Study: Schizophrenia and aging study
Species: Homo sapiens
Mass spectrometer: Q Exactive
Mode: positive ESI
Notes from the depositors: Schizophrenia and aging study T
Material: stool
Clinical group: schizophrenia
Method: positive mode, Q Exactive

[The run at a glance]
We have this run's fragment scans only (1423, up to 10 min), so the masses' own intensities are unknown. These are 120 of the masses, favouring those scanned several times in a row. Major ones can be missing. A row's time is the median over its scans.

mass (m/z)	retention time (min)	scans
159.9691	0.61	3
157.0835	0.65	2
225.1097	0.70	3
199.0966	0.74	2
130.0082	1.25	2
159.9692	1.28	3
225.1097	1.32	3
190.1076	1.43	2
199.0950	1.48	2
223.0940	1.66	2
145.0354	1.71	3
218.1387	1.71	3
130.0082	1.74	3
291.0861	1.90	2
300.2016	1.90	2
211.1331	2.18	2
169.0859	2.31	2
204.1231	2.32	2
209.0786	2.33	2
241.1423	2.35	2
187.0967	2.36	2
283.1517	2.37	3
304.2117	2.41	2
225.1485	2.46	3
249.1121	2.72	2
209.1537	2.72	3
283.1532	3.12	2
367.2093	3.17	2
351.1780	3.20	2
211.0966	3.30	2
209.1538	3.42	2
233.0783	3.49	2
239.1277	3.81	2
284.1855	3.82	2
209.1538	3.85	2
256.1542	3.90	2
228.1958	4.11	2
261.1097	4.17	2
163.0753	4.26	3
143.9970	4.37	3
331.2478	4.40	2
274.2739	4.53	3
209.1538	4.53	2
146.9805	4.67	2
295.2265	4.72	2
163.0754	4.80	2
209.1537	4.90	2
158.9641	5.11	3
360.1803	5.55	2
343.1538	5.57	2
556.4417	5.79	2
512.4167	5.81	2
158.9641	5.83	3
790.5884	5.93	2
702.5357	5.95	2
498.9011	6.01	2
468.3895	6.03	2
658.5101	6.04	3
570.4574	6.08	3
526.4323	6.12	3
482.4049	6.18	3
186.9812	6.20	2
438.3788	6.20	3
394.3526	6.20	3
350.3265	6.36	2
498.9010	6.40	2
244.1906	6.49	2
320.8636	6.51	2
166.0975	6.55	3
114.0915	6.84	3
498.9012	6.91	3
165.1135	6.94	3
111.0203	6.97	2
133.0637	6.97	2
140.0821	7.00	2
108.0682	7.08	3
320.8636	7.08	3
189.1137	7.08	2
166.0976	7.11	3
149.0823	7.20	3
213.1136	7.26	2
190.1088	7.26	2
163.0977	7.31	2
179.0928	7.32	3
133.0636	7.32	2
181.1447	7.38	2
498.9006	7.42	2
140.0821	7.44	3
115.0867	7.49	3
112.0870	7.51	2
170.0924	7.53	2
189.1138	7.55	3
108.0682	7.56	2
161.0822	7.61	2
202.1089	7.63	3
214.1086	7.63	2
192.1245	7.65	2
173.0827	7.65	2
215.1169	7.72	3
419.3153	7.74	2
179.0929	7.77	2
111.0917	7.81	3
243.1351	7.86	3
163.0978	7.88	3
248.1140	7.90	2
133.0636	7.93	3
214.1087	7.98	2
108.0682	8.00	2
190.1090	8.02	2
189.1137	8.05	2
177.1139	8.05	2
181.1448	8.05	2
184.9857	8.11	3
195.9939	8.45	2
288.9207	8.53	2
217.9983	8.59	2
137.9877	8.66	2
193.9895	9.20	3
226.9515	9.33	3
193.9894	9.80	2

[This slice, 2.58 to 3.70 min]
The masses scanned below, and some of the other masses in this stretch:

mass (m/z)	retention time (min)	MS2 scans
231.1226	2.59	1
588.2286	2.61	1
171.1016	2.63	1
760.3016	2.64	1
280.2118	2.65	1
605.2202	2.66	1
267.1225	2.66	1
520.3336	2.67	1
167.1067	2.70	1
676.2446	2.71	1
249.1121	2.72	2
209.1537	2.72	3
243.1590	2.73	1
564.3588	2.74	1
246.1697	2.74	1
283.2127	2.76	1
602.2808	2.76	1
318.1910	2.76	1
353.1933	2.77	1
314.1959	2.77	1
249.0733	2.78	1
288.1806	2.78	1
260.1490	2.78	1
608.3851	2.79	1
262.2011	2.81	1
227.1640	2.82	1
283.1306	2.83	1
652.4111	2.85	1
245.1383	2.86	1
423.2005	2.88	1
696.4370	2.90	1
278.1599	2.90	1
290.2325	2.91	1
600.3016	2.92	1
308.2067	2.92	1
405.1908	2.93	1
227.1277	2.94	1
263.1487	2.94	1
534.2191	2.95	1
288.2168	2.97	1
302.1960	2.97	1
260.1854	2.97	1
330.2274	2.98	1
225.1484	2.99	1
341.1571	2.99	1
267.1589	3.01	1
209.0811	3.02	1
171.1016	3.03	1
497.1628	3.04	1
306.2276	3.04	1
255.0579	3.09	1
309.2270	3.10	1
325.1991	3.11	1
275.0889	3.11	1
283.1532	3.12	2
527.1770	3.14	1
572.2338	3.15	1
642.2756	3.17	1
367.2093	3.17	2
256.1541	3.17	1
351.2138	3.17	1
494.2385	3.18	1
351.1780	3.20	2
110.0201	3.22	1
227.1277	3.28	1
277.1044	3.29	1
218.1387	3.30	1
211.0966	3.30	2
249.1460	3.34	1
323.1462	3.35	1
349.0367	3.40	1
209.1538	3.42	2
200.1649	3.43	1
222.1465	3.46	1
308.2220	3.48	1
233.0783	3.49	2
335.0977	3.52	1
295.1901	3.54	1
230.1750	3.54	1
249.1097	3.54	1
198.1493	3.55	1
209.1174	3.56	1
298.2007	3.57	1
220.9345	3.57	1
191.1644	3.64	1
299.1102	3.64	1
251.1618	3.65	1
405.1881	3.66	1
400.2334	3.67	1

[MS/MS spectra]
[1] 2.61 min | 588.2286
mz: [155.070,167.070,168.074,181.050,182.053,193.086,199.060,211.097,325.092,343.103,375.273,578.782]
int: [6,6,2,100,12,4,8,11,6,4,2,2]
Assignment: C26H38NO14+; most likely C26H34O14 as [M+NH4]+. No structure assigned. Estimated probability 0.72.
Peaks:
- 343.103 C15H19O9+
- 325.092 C15H17O8+
- 211.097 C11H15O4+
- 199.060 C9H11O5+
- 181.050 C9H9O4+
- 167.070 C9H11O3+
- 155.070 C8H11O3+

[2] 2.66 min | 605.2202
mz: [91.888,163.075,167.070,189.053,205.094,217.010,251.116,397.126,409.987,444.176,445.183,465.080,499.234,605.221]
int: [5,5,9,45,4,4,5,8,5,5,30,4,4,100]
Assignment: Ion formula C28H38NaO13+; adduct and structure open. Estimated probability 0.97.
Chance of each structure for C28H38O13 [M+Na]+:
- 5,5'-Dimethoxylariciresinol 4-O-glucoside, COc1cc(CC2COC(c3cc(OC)c(OC4OC(CO)C(O)C(O)C4O)c(OC)c3)C2CO)cc(OC)c1O 8%
- COc1cc(CC(CO)C(CO)Cc2cc(OC)c(OC3OC(CO)C(O)C(=O)C3O)c(OC)c2)cc(OC)c1O (in silico) 4%
- other 88%
Peaks:
- 605.221 C28H38NaO13+ (precursor)
- 445.183 C22H30NaO8+
- 444.176 C22H29NaO8+•
- 397.126 C20H22NaO7+
- 189.053 C9H10NaO3+
- 167.070 C9H11O3+
- 163.075 C10H11O2+

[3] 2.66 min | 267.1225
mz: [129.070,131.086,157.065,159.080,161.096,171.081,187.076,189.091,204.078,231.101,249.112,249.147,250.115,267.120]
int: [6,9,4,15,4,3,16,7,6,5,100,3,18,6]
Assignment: C14H19O5+; most likely C14H18O5 as [M+H]+. No structure assigned. Estimated probability 0.94.
Peaks:
- 267.120 C14H19O5+ (precursor)
- 249.112 C14H17O4+ loss of H2O
- 231.101 C14H15O3+ loss of 2 H2O
- 189.091 C12H13O2+ loss of C2H6O3
- 187.076 C12H11O2+
- 161.096 C11H13O+
- 159.080 C11H11O+
- 131.086 C10H11+
- 129.070 C10H9+

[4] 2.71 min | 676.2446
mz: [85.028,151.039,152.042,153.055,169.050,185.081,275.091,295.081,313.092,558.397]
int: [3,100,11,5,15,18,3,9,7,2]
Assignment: C29H42NO17+; most likely C29H38O17 as [M+NH4]+. No structure assigned. Estimated probability 0.88.
Peaks:
- 313.092 C14H17O8+
- 295.081 C14H15O7+
- 185.081 C9H13O4+
- 169.050 C8H9O4+
- 153.055 C8H9O3+
- 151.039 C8H7O3+

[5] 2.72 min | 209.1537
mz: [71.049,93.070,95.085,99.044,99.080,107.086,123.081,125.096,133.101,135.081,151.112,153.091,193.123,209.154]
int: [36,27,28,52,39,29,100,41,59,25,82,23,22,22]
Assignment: Ion formula C13H21O2+; adduct and structure open. Estimated probability 1.00.
Peaks:
- 209.154 C13H21O2+ (precursor)
- 193.123 C12H17O2+ loss of CH4
- 153.091 C9H13O2+ loss of C4H8
- 151.112 C10H15O+ loss of C3H6O
- 135.081 C9H11O+ loss of C4H10O
- 133.101 C10H13+ loss of C3H8O2
- 125.096 C8H13O+ loss of C5H8O
- 123.081 C8H11O+ loss of C5H10O
- 107.086 C8H11+
- 99.080 C6H11O+
- 99.044 C5H7O2+
- 95.085 C7H11+
- 93.070 C7H9+
- 71.049 C4H7O+

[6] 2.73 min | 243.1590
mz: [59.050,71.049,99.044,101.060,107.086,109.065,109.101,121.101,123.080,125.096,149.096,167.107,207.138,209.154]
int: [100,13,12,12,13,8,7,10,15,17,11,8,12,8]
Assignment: Ion formula C13H23O4+; adduct and structure open. Estimated probability 0.96.
Peaks:
- 207.138 C13H19O2+ loss of 2 H2O
- 167.107 C10H15O2+ loss of C3H8O2
- 149.096 C10H13O+
- 125.096 C8H13O+
- 123.080 C8H11O+
- 121.101 C9H13+
- 109.101 C8H13+
- 109.065 C7H9O+
- 107.086 C8H11+
- 101.060 C5H9O2+
- 99.044 C5H7O2+
- 71.049 C4H7O+
- 59.050 C3H7O+

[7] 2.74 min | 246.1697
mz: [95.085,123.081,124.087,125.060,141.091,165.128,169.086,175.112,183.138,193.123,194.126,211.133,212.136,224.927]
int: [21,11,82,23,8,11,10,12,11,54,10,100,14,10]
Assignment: C12H24NO4+; most likely C12H20O4 as [M+NH4]+. No structure assigned. Estimated probability 0.99.
Peaks:
- 211.133 C12H19O3+ loss of H2O + NH3
- 193.123 C12H17O2+ loss of 2 H2O + NH3
- 183.138 C11H19O2+ loss of CH5NO2
- 175.112 C12H15O+
- 169.086 C9H13O3+
- 165.128 C11H17O+
- 141.091 C8H13O2+
- 125.060 C7H9O2+
- 123.081 C8H11O+
- 95.085 C7H11+

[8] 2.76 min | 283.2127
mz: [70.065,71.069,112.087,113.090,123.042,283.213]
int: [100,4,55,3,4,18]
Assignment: Ranked ion formulas (unconfirmed): C14H27N4O2+, score 0.67. The first would be C14H26N4O2 as [M+H]+. If C14H27N4O2+: assigned product ions: 112.087 C5H10N3+, 70.065 C4H8N+. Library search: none.

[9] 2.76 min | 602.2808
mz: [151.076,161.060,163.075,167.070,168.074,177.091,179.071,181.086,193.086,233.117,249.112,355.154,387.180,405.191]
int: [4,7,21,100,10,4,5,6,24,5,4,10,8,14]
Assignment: Tentatively COc1cc(CC(CO)C(COC2OC(CO)C(O)C(O)C2O)Cc2cc(OC)c(O)c(OC)c2)cc(OC)c1O or a related isomer (C28H40O13, [M+NH4]+). Estimated probability 0.51.
Chance of each structure for C28H40O13 [M+NH4]+:
- COc1cc(CC(CO)C(COC2OC(CO)C(O)C(O)C2O)Cc2cc(OC)c(O)c(OC)c2)cc(OC)c1O 23%
- COCC(Cc1cc(OC)c(O)c(OC)c1)C(COC1OC(CO)C(O)C(O)C1O)Cc1cc(O)c(O)c(OC)c1 4%
- COc1cc(CC(CO)C(CO)Cc2cc(OC)c(OC3OC(CO)C(O)C(O)C3O)c(OC)c2)cc(OC)c1O 3%
- other 70%
Peaks:
- 405.191 C22H29O7+
- 249.112 C14H17O4+
- 233.117 C14H17O3+
- 193.086 C11H13O3+
- 181.086 C10H13O3+
- 179.071 C10H11O3+
- 177.091 C11H13O2+
- 167.070 C9H11O3+
- 163.075 C10H11O2+
- 161.060 C10H9O2+

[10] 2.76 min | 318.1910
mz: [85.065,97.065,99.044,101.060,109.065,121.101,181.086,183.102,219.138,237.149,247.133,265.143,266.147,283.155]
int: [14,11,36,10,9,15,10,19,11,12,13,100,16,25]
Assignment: C15H28NO6+; most likely C15H24O6 as [M+NH4]+. No structure assigned. Estimated probability 0.95.
Peaks:
- 283.155 C15H23O5+ loss of H2O + NH3
- 265.143 C15H21O4+ loss of 2 H2O + NH3
- 247.133 C15H19O3+
- 237.149 C14H21O3+
- 219.138 C14H19O2+
- 183.102 C10H15O3+
- 121.101 C9H13+
- 109.065 C7H9O+
- 101.060 C5H9O2+
- 99.044 C5H7O2+
- 97.065 C6H9O+
- 85.065 C5H9O+

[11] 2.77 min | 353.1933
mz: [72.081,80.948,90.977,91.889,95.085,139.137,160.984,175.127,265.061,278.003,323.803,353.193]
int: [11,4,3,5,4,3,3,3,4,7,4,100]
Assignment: Likely Valomaciclovir, CC(C)C(N)C(=O)OCCC(CO)Cn1cnc2c(=O)[nH]c(N)nc21 (C15H24N6O4, [M+H]+).

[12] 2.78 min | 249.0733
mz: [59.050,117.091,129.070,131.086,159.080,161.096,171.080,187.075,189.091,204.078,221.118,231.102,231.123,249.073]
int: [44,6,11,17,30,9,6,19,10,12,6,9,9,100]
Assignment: C11H14NaO5+; most likely C11H14O5 as [M+Na]+. No structure assigned. Another ion of the same compound would help confirm this. Estimated probability 0.93.
Peaks:
- 249.073 C11H14NaO5+ (precursor)
- 131.086 C10H11+
- 129.070 C10H9+
- 59.050 C3H7O+

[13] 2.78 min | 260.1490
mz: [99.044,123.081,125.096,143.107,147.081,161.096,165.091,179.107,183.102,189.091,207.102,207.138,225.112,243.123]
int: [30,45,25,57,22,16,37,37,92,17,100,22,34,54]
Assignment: Ion formula C12H22NO5+; adduct and structure open. Estimated probability 1.00.
Peaks:
- 243.123 C12H19O5+ loss of NH3
- 225.112 C12H17O4+ loss of H2O + NH3
- 207.102 C12H15O3+ loss of 2 H2O + NH3
- 189.091 C12H13O2+
- 183.102 C10H15O3+ loss of C2H7NO2
- 179.107 C11H15O2+
- 165.091 C10H13O2+
- 161.096 C11H13O+
- 147.081 C10H11O+
- 143.107 C8H15O2+
- 125.096 C8H13O+
- 123.081 C8H11O+
- 99.044 C5H7O2+

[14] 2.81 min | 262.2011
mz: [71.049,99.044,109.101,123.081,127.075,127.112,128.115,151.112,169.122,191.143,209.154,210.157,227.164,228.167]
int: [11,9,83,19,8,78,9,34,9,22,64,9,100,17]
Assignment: C13H28NO4+; most likely C13H24O4 as [M+NH4]+. No structure assigned. Estimated probability 0.99.
Chance of each structure for C13H24O4 [M+NH4]+:
- CC(=O)CCC(O)C1(C)CCC(C(C)(C)O)O1 11%
- other 89%
Peaks:
- 227.164 C13H23O3+ loss of H2O + NH3
- 209.154 C13H21O2+ loss of 2 H2O + NH3
- 191.143 C13H19O+
- 169.122 C10H17O2+
- 151.112 C10H15O+
- 127.112 C8H15O+
- 127.075 C7H11O2+
- 123.081 C8H11O+
- 109.101 C8H13+
- 99.044 C5H7O2+
- 71.049 C4H7O+

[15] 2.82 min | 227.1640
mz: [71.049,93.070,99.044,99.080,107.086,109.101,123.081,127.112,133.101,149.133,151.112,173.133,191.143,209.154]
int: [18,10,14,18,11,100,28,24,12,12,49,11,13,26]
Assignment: Appears at about the same time as scan 14, and the two masses fit one molecule, C13H24O4, as [M+NH4]+ there and [M+H-H2O]+ here. The ion is then C13H23O3+.
Peaks:
- 209.154 C13H21O2+ loss of H2O
- 191.143 C13H19O+ loss of 2 H2O
- 173.133 C13H17+ loss of 3 H2O
- 151.112 C10H15O+ loss of C3H8O2
- 149.133 C11H17+ loss of C2H6O3
- 133.101 C10H13+
- 127.112 C8H15O+
- 123.081 C8H11O+
- 109.101 C8H13+
- 107.086 C8H11+
- 99.080 C6H11O+
- 99.044 C5H7O2+
- 93.070 C7H9+
- 71.049 C4H7O+

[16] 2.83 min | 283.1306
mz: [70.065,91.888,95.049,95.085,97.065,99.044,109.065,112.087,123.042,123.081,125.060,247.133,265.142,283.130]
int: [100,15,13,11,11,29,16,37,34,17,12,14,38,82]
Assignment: Elutes with scan 14, and together they fit one molecule, C13H24O4, as [M+NH4]+ there and [M+K]+ here. Without that clue: By mass alone: 125.060 C7H9O2+, 123.081 C8H11O+, 112.087 C5H10N3+, 109.065 C7H9O+, 99.044 C5H7O2+, 97.065 C6H9O+, 95.085 C7H11+, 95.049 C6H7O+, 70.065 C4H8N+. Often a marker: 70.065 (proline immonium); isomers are possible. No confident formula. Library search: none.

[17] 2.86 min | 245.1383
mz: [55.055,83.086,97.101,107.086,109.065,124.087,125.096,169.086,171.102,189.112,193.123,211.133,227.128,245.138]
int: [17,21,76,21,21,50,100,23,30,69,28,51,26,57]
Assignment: Ion formula C12H21O5+; adduct and structure open. Estimated probability 1.00.
Peaks:
- 245.138 C12H21O5+ (precursor)
- 227.128 C12H19O4+ loss of H2O
- 189.112 C9H17O4+ loss of C3H4O
- 171.102 C9H15O3+ loss of C3H6O2
- 169.086 C9H13O3+ loss of C3H8O2
- 125.096 C8H13O+
- 109.065 C7H9O+
- 107.086 C8H11+
- 97.101 C7H13+
- 83.086 C6H11+
- 55.055 C4H7+

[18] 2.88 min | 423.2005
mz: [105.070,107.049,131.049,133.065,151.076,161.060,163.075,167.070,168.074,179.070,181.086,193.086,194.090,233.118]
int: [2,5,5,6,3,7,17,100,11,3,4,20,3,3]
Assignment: Tentatively 5,5'-Dimethoxysecoisolariciresinol, COc1cc(CC(CO)C(CO)Cc2cc(OC)c(O)c(OC)c2)cc(OC)c1O (C22H30O8, [M+H]+). Estimated probability 0.56.
Chance of each structure for C22H30O8 [M+H]+:
- 5,5'-Dimethoxysecoisolariciresinol, COc1cc(CC(CO)C(CO)Cc2cc(OC)c(O)c(OC)c2)cc(OC)c1O 56%
- COc1cc(CC(O)C(O)CC(O)CCc2cc(OC)c(O)c(OC)c2)ccc1O 4%
- other 40%
Peaks:
- 193.086 C11H13O3+
- 181.086 C10H13O3+
- 167.070 C9H11O3+
- 163.075 C10H11O2+
- 161.060 C10H9O2+
- 133.065 C9H9O+
- 131.049 C9H7O+
- 107.049 C7H7O+

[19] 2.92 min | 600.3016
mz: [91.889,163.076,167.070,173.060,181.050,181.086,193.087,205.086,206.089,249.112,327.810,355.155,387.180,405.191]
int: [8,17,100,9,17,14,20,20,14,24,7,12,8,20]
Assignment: C29H46NO12+; most likely C29H42O12 as [M+NH4]+. No structure assigned. Estimated probability 0.94.
Peaks:
- 405.191 C22H29O7+
- 249.112 C14H17O4+
- 205.086 C12H13O3+
- 193.087 C11H13O3+
- 181.086 C10H13O3+
- 181.050 C9H9O4+
- 173.060 C11H9O2+
- 167.070 C9H11O3+
- 163.076 C10H11O2+

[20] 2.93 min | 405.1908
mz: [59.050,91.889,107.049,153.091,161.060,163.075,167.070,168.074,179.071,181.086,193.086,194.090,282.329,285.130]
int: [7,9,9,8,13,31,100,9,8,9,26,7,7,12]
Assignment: Elutes with scan 18, and the two masses fit one molecule, C22H30O8, as [M+H]+ there and [M+H-H2O]+ here. So this ion is probably C22H29O7+.
Chance of each structure:
- COc1cc(CCC(=O)CC(O)CCc2cc(OC)c(O)c(OC)c2)ccc1O as [M+H]+ 9%
- 5,5'-Dimethoxysecoisolariciresinol, COc1cc(CC(CO)C(CO)Cc2cc(OC)c(O)c(OC)c2)cc(OC)c1O as [M+H-H2O]+ 4%
- COc1cc(CC(O)C(O)CC(O)CCc2cc(OC)c(O)c(OC)c2)ccc1O as [M+H-H2O]+ 4%
- other 83%
Peaks:
- 193.086 C11H13O3+
- 181.086 C10H13O3+
- 179.071 C10H11O3+
- 167.070 C9H11O3+
- 163.075 C10H11O2+
- 161.060 C10H9O2+
- 153.091 C9H13O2+
- 107.049 C7H7O+
- 59.050 C3H7O+

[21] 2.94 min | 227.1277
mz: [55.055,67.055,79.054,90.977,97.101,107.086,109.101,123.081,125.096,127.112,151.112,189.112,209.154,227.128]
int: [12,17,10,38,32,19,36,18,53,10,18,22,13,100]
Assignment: Ion formula C12H19O4+; adduct and structure open. May be an in-source fragment. Estimated probability 0.99.
Peaks:
- 227.128 C12H19O4+ (precursor)
- 189.112 C9H17O4+ loss of C3H2
- 151.112 C10H15O+ loss of C2H4O3
- 127.112 C8H15O+
- 125.096 C8H13O+
- 123.081 C8H11O+
- 109.101 C8H13+
- 107.086 C8H11+
- 97.101 C7H13+
- 79.054 C6H7+
- 67.055 C5H7+
- 55.055 C4H7+

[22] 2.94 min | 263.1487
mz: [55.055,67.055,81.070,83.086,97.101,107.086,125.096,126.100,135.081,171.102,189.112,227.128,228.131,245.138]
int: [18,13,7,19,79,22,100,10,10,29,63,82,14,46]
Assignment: C12H22O6, [M+H]+: MG 9:1;O2 or an isomer (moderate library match). Only the carbons, unsaturation and extra oxygens of the chain are known.
Peaks:
- 245.138 C12H21O5+ loss of H2O
- 227.128 C12H19O4+ loss of 2 H2O
- 189.112 C9H17O4+ loss of C3H6O2
- 171.102 C9H15O3+ loss of C3H8O3
- 135.081 C9H11O+
- 125.096 C8H13O+
- 107.086 C8H11+
- 97.101 C7H13+
- 83.086 C6H11+
- 81.070 C6H9+
- 67.055 C5H7+
- 55.055 C4H7+

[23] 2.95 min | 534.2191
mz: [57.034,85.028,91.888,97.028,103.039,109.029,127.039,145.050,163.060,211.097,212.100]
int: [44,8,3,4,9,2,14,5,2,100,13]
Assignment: C23H36NO13+; most likely C23H32O13 as [M+NH4]+. No structure assigned. Estimated probability 0.89.
Peaks:
- 211.097 C11H15O4+
- 145.050 C6H9O4+
- 127.039 C6H7O3+
- 103.039 C4H7O3+
- 97.028 C5H5O2+
- 85.028 C4H5O2+
- 57.034 C3H5O+

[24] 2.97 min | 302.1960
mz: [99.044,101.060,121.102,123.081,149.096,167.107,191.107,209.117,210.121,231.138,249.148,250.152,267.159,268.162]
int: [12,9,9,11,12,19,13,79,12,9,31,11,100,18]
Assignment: Ion formula C15H28NO5+; adduct and structure open. Estimated probability 1.00.
Peaks:
- 267.159 C15H23O4+ loss of H2O + NH3
- 249.148 C15H21O3+ loss of 2 H2O + NH3
- 231.138 C15H19O2+
- 209.117 C12H17O3+
- 191.107 C12H15O2+
- 167.107 C10H15O2+
- 149.096 C10H13O+
- 123.081 C8H11O+
- 121.102 C9H13+
- 101.060 C5H9O2+
- 99.044 C5H7O2+

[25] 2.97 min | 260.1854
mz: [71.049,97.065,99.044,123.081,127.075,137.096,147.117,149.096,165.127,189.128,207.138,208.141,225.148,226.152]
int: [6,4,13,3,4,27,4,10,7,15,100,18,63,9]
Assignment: C13H26NO4+; most likely C13H22O4 as [M+NH4]+. No structure assigned. Estimated probability 0.99.
Peaks:
- 225.148 C13H21O3+ loss of H2O + NH3
- 207.138 C13H19O2+ loss of 2 H2O + NH3
- 189.128 C13H17O+
- 165.127 C11H17O+
- 149.096 C10H13O+
- 147.117 C11H15+
- 137.096 C9H13O+
- 127.075 C7H11O2+
- 99.044 C5H7O2+
- 97.065 C6H9O+
- 71.049 C4H7O+

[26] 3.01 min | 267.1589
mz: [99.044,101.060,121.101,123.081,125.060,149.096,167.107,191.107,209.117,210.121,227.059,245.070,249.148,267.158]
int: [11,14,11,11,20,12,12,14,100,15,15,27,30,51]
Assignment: Ion formula C15H23O4+; adduct and structure open. Estimated probability 1.00.
Peaks:
- 267.158 C15H23O4+ (precursor)
- 249.148 C15H21O3+ loss of H2O
- 209.117 C12H17O3+ loss of C3H6O
- 191.107 C12H15O2+ loss of C3H8O2
- 167.107 C10H15O2+
- 149.096 C10H13O+
- 125.060 C7H9O2+
- 123.081 C8H11O+
- 121.101 C9H13+
- 101.060 C5H9O2+
- 99.044 C5H7O2+

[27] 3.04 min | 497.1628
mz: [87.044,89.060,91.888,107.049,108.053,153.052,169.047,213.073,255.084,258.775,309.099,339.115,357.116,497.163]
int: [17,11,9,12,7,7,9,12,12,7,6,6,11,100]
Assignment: Best ion formula, uncertain: C21H30NaO12+. Estimated probability 0.85.
Peaks:
- 497.163 C21H30NaO12+ (precursor)
- 357.116 C14H22NaO9+
- 255.084 C10H16NaO6+
- 213.073 C8H14NaO5+
- 169.047 C6H10NaO4+
- 153.052 C6H10NaO3+
- 107.049 C7H7O+
- 89.060 C4H9O2+
- 87.044 C4H7O2+

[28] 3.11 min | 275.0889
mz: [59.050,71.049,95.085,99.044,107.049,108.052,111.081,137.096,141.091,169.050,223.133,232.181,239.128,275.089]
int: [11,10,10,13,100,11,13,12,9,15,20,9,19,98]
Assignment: By mass alone: 169.050 C8H9O4+, 141.091 C8H13O2+, 137.096 C9H13O+, 111.081 C7H11O+, 107.049 C7H7O+, 99.044 C5H7O2+, 95.085 C7H11+, 71.049 C4H7O+, 59.050 C3H7O+. Ranked ion formulas (unconfirmed): C8H20O8P+, score 0.40. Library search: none.

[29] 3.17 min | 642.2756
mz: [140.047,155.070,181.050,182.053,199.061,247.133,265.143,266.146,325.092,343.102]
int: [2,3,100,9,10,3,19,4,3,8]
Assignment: Tentatively COc1cc(C(=O)OCC2OC(OC3CC4(C)COC(C)(C3)C4(O)C=CC(C)=CC(=O)O)C(O)C(O)C2O)cc(OC)c1O or a related isomer (C30H40O14, [M+NH4]+). Estimated probability 0.57.
Peaks:
- 343.102 C15H19O9+
- 265.143 C15H21O4+
- 199.061 C9H11O5+
- 181.050 C9H9O4+

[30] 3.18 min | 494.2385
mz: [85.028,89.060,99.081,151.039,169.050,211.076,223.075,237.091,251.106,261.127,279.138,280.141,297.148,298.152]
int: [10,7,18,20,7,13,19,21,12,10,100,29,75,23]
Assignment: C25H36NO9+; most likely C25H32O9 as [M+NH4]+. No structure assigned. Estimated probability 0.95.
Peaks:
- 297.148 C19H21O3+
- 261.127 C19H17O+
- 251.106 C17H15O2+
- 237.091 C16H13O2+
- 223.075 C15H11O2+
- 211.076 C14H11O2+
- 169.050 C8H9O4+
- 151.039 C8H7O3+
- 99.081 C6H11O+
- 89.060 C4H9O2+
- 85.028 C4H5O2+

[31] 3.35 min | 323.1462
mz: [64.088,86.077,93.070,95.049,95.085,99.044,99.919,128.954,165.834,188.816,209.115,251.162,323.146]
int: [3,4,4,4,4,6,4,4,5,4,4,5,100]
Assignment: Best ion formula, uncertain: C15H24NaO6+. A better scan would help confirm this. Estimated probability 0.77.
Chance of each structure for C15H24O6 [M+Na]+:
- C=CC(=O)OCCOCC(C)(C)COCCOC(=O)C=C 24%
- other 76%
Peaks:
- 323.146 C15H24NaO6+ (precursor)
- 251.162 C13H24NaO3+ loss of C2O3
- 209.115 C10H18NaO3+
- 99.044 C5H7O2+
- 95.085 C7H11+
- 95.049 C6H7O+
- 93.070 C7H9+

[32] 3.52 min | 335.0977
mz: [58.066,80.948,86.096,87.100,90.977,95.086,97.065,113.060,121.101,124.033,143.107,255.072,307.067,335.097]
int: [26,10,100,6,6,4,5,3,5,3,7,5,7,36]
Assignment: Tentatively 8-chloro-10-[3-(dimethylamino)propyl]-3-phenothiazinol, CN(C)CCCN1c2ccc(O)cc2Sc2ccc(Cl)cc21 (C17H19ClN2OS, [M+H]+). Estimated probability 0.66.
Chance of each structure for C17H19ClN2OS [M+H]+:
- 8-chloro-10-[3-(dimethylamino)propyl]-3-phenothiazinol, CN(C)CCCN1c2ccc(O)cc2Sc2ccc(Cl)cc21 66%
- CN(C)CCCN1c2ccccc2S(=O)c2ccc(Cl)cc21 6%
- other 28%
Peaks:
- 335.097 C17H20ClN2OS+ (precursor)
- 307.067 C15H16ClN2OS+ loss of C2H4
- 255.072 C12H16ClN2S+ loss of C5H4O
- 121.101 C9H13+
- 97.065 C6H9O+
- 95.086 C7H11+
- 86.096 C5H12N+
- 58.066 C3H8N+

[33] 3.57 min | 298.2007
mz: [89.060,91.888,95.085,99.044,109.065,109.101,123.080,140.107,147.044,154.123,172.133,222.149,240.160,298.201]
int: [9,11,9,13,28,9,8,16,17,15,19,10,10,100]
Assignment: Best ion formula, uncertain: C16H28NO4+. Estimated probability 0.85.
Peaks:
- 298.201 C16H28NO4+ (precursor)
- 240.160 C13H22NO3+ loss of C3H6O
- 222.149 C13H20NO2+ loss of C3H8O2
- 172.133 C9H18NO2+
- 154.123 C9H16NO+
- 147.044 C9H7O2+
- 140.107 C8H14NO+
- 123.080 C8H11O+
- 109.101 C8H13+
- 109.065 C7H9O+
- 99.044 C5H7O2+
- 95.085 C7H11+

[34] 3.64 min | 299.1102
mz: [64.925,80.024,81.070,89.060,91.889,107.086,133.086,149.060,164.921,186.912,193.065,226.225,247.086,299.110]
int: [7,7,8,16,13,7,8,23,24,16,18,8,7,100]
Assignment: Best ion formula, uncertain: C12H20NaO7+. A better scan would help confirm this.

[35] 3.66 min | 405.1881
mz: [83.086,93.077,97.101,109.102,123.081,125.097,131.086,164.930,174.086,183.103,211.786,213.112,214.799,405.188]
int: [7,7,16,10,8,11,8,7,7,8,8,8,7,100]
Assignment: C20H30NaO7+; most likely C20H30O7 as [M+Na]+. No structure assigned. Another ion of the same compound would help confirm this. Estimated probability 0.75.
Peaks:
- 405.188 C20H30NaO7+ (precursor)
- 213.112 C11H17O4+
- 183.103 C10H15O3+
- 131.086 C10H11+
- 125.097 C8H13O+
- 123.081 C8H11O+
- 109.102 C8H13+
- 97.101 C7H13+
- 83.086 C6H11+

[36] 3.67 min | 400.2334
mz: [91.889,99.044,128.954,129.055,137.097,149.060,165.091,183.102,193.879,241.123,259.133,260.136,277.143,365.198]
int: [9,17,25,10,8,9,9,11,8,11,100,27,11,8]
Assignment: Comes out with scan 35, and together they fit one molecule, C20H30O7, as [M+Na]+ there and [M+NH4]+ here. The ion is then C20H34NO7+.

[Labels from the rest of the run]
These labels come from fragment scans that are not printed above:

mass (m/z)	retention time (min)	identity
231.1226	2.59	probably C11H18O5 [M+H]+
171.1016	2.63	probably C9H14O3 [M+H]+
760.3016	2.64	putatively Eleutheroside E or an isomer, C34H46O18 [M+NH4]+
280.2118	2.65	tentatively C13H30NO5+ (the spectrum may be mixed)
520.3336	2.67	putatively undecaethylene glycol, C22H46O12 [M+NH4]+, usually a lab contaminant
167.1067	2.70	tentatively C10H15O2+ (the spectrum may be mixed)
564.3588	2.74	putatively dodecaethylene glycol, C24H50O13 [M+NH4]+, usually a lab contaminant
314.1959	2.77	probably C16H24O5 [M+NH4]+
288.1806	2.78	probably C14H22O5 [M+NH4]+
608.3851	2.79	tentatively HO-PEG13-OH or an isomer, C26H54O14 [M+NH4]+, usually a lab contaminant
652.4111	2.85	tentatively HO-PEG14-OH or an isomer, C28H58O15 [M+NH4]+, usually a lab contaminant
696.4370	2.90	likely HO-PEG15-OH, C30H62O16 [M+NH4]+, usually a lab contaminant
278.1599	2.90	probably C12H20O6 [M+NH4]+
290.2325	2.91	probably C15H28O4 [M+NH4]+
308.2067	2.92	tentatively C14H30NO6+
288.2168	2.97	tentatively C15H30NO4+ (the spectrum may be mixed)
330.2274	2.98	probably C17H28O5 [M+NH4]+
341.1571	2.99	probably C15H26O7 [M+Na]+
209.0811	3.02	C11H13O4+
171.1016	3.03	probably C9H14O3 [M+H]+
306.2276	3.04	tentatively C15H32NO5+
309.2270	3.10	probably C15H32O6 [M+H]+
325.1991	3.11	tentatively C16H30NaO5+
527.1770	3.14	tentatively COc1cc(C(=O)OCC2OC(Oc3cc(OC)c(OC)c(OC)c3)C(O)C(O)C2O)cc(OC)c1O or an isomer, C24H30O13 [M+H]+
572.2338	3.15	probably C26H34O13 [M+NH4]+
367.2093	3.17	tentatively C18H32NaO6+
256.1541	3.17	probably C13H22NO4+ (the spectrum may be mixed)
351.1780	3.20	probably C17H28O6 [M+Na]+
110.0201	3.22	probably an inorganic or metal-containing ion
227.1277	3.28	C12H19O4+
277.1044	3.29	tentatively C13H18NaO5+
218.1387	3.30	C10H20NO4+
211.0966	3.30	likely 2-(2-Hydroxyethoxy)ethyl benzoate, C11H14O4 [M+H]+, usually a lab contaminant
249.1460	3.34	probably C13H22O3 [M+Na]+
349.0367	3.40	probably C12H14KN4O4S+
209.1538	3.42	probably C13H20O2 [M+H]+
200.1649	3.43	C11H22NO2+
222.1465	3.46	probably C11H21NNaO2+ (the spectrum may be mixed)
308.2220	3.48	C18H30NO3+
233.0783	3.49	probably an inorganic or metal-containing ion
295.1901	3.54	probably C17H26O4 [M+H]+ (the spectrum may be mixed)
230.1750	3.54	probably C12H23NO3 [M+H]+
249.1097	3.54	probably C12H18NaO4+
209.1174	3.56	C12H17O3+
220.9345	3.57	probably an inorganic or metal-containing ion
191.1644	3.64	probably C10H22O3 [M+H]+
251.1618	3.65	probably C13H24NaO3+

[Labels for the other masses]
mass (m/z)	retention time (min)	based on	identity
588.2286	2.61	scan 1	probably C26H34O14 [M+NH4]+
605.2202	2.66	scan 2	C28H38NaO13+
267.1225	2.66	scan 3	probably C14H18O5 [M+H]+
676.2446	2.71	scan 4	probably C29H38O17 [M+NH4]+
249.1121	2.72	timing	probably [M+H-H2O]+ of the molecule that gives 267.1225 (C14H18O5)
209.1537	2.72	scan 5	C13H21O2+
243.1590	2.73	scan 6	C13H23O4+
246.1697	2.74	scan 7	probably C12H20O4 [M+NH4]+
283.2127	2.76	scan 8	unassigned
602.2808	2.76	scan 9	tentatively COc1cc(CC(CO)C(COC2OC(CO)C(O)C(O)C2O)Cc2cc(OC)c(O)c(OC)c2)cc(OC)c1O or an isomer, C28H40O13 [M+NH4]+
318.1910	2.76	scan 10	probably C15H24O6 [M+NH4]+
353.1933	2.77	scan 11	likely Valomaciclovir, C15H24N6O4 [M+H]+
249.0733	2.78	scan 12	probably C11H14O5 [M+Na]+
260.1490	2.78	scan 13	C12H22NO5+
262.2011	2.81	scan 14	probably C13H24O4 [M+NH4]+
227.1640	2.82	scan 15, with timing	probably [M+H-H2O]+ of the molecule that gives 262.2011 (C13H24O4)
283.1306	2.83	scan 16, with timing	probably [M+K]+ of the molecule that gives 262.2011 (C13H24O4)
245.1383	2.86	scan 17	C12H21O5+
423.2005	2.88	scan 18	tentatively 5,5'-Dimethoxysecoisolariciresinol, C22H30O8 [M+H]+
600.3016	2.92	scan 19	probably C29H42O12 [M+NH4]+
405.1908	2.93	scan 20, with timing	probably [M+H-H2O]+ of the molecule that gives 423.2005 (tentatively 5,5'-Dimethoxysecoisolariciresinol)
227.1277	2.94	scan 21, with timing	probably [M+H-2H2O]+ of the molecule that gives 263.1487 (tentatively MG 9:1;O2 or an isomer)
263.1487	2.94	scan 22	tentatively MG 9:1;O2 or an isomer, C12H22O6 [M+H]+
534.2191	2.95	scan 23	probably C23H32O13 [M+NH4]+
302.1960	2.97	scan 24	C15H28NO5+
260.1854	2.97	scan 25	probably C13H22O4 [M+NH4]+
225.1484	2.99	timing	probably [M+H-H2O]+ of the molecule that gives 260.1854 (C13H22O4)
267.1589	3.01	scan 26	C15H23O4+
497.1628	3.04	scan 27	tentatively C21H30NaO12+
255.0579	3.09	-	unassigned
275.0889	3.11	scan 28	unassigned
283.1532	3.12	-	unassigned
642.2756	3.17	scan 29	tentatively COc1cc(C(=O)OCC2OC(OC3CC4(C)COC(C)(C3)C4(O)C=CC(C)=CC(=O)O)C(O)C(O)C2O)cc(OC)c1O or an isomer, C30H40O14 [M+NH4]+
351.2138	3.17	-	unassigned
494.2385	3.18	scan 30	probably C25H32O9 [M+NH4]+
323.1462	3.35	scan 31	tentatively C15H24NaO6+
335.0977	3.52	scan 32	tentatively 8-chloro-10-[3-(dimethylamino)propyl]-3-phenothiazinol, C17H19ClN2OS [M+H]+
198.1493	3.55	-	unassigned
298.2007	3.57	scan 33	tentatively C16H28NO4+
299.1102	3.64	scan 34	tentatively C12H20NaO7+
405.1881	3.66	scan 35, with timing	probably [M+Na]+ of the molecule that gives 400.2334 (C20H30O7)
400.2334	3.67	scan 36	probably C20H30O7 [M+NH4]+ (the spectrum may be mixed)

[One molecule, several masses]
- At 2.66 min, 2 masses probably come from one molecule, C14H18O5: 267.1225 [M+H]+ and 249.1121 [M+H-H2O]+.
- At 2.81 min, 3 masses probably come from one molecule, C13H24O4: 262.2011 [M+NH4]+, 283.1306 [M+K]+ and 227.1640 [M+H-H2O]+.
- At 2.88 min, 2 masses probably come from one molecule, tentatively 5,5'-Dimethoxysecoisolariciresinol (C22H30O8): 423.2005 [M+H]+ and 405.1908 [M+H-H2O]+.
- At 2.94 min, 2 masses probably come from one molecule, tentatively MG 9:1;O2 or an isomer (C12H22O6): 263.1487 [M+H]+ and 227.1277 [M+H-2H2O]+.
- At 2.97 min, 2 masses probably come from one molecule, C13H22O4: 260.1854 [M+NH4]+ and 225.1484 [M+H-H2O]+.
- At 3.67 min, 2 masses probably come from one molecule, C20H30O7: 400.2334 [M+NH4]+ and 405.1881 [M+Na]+.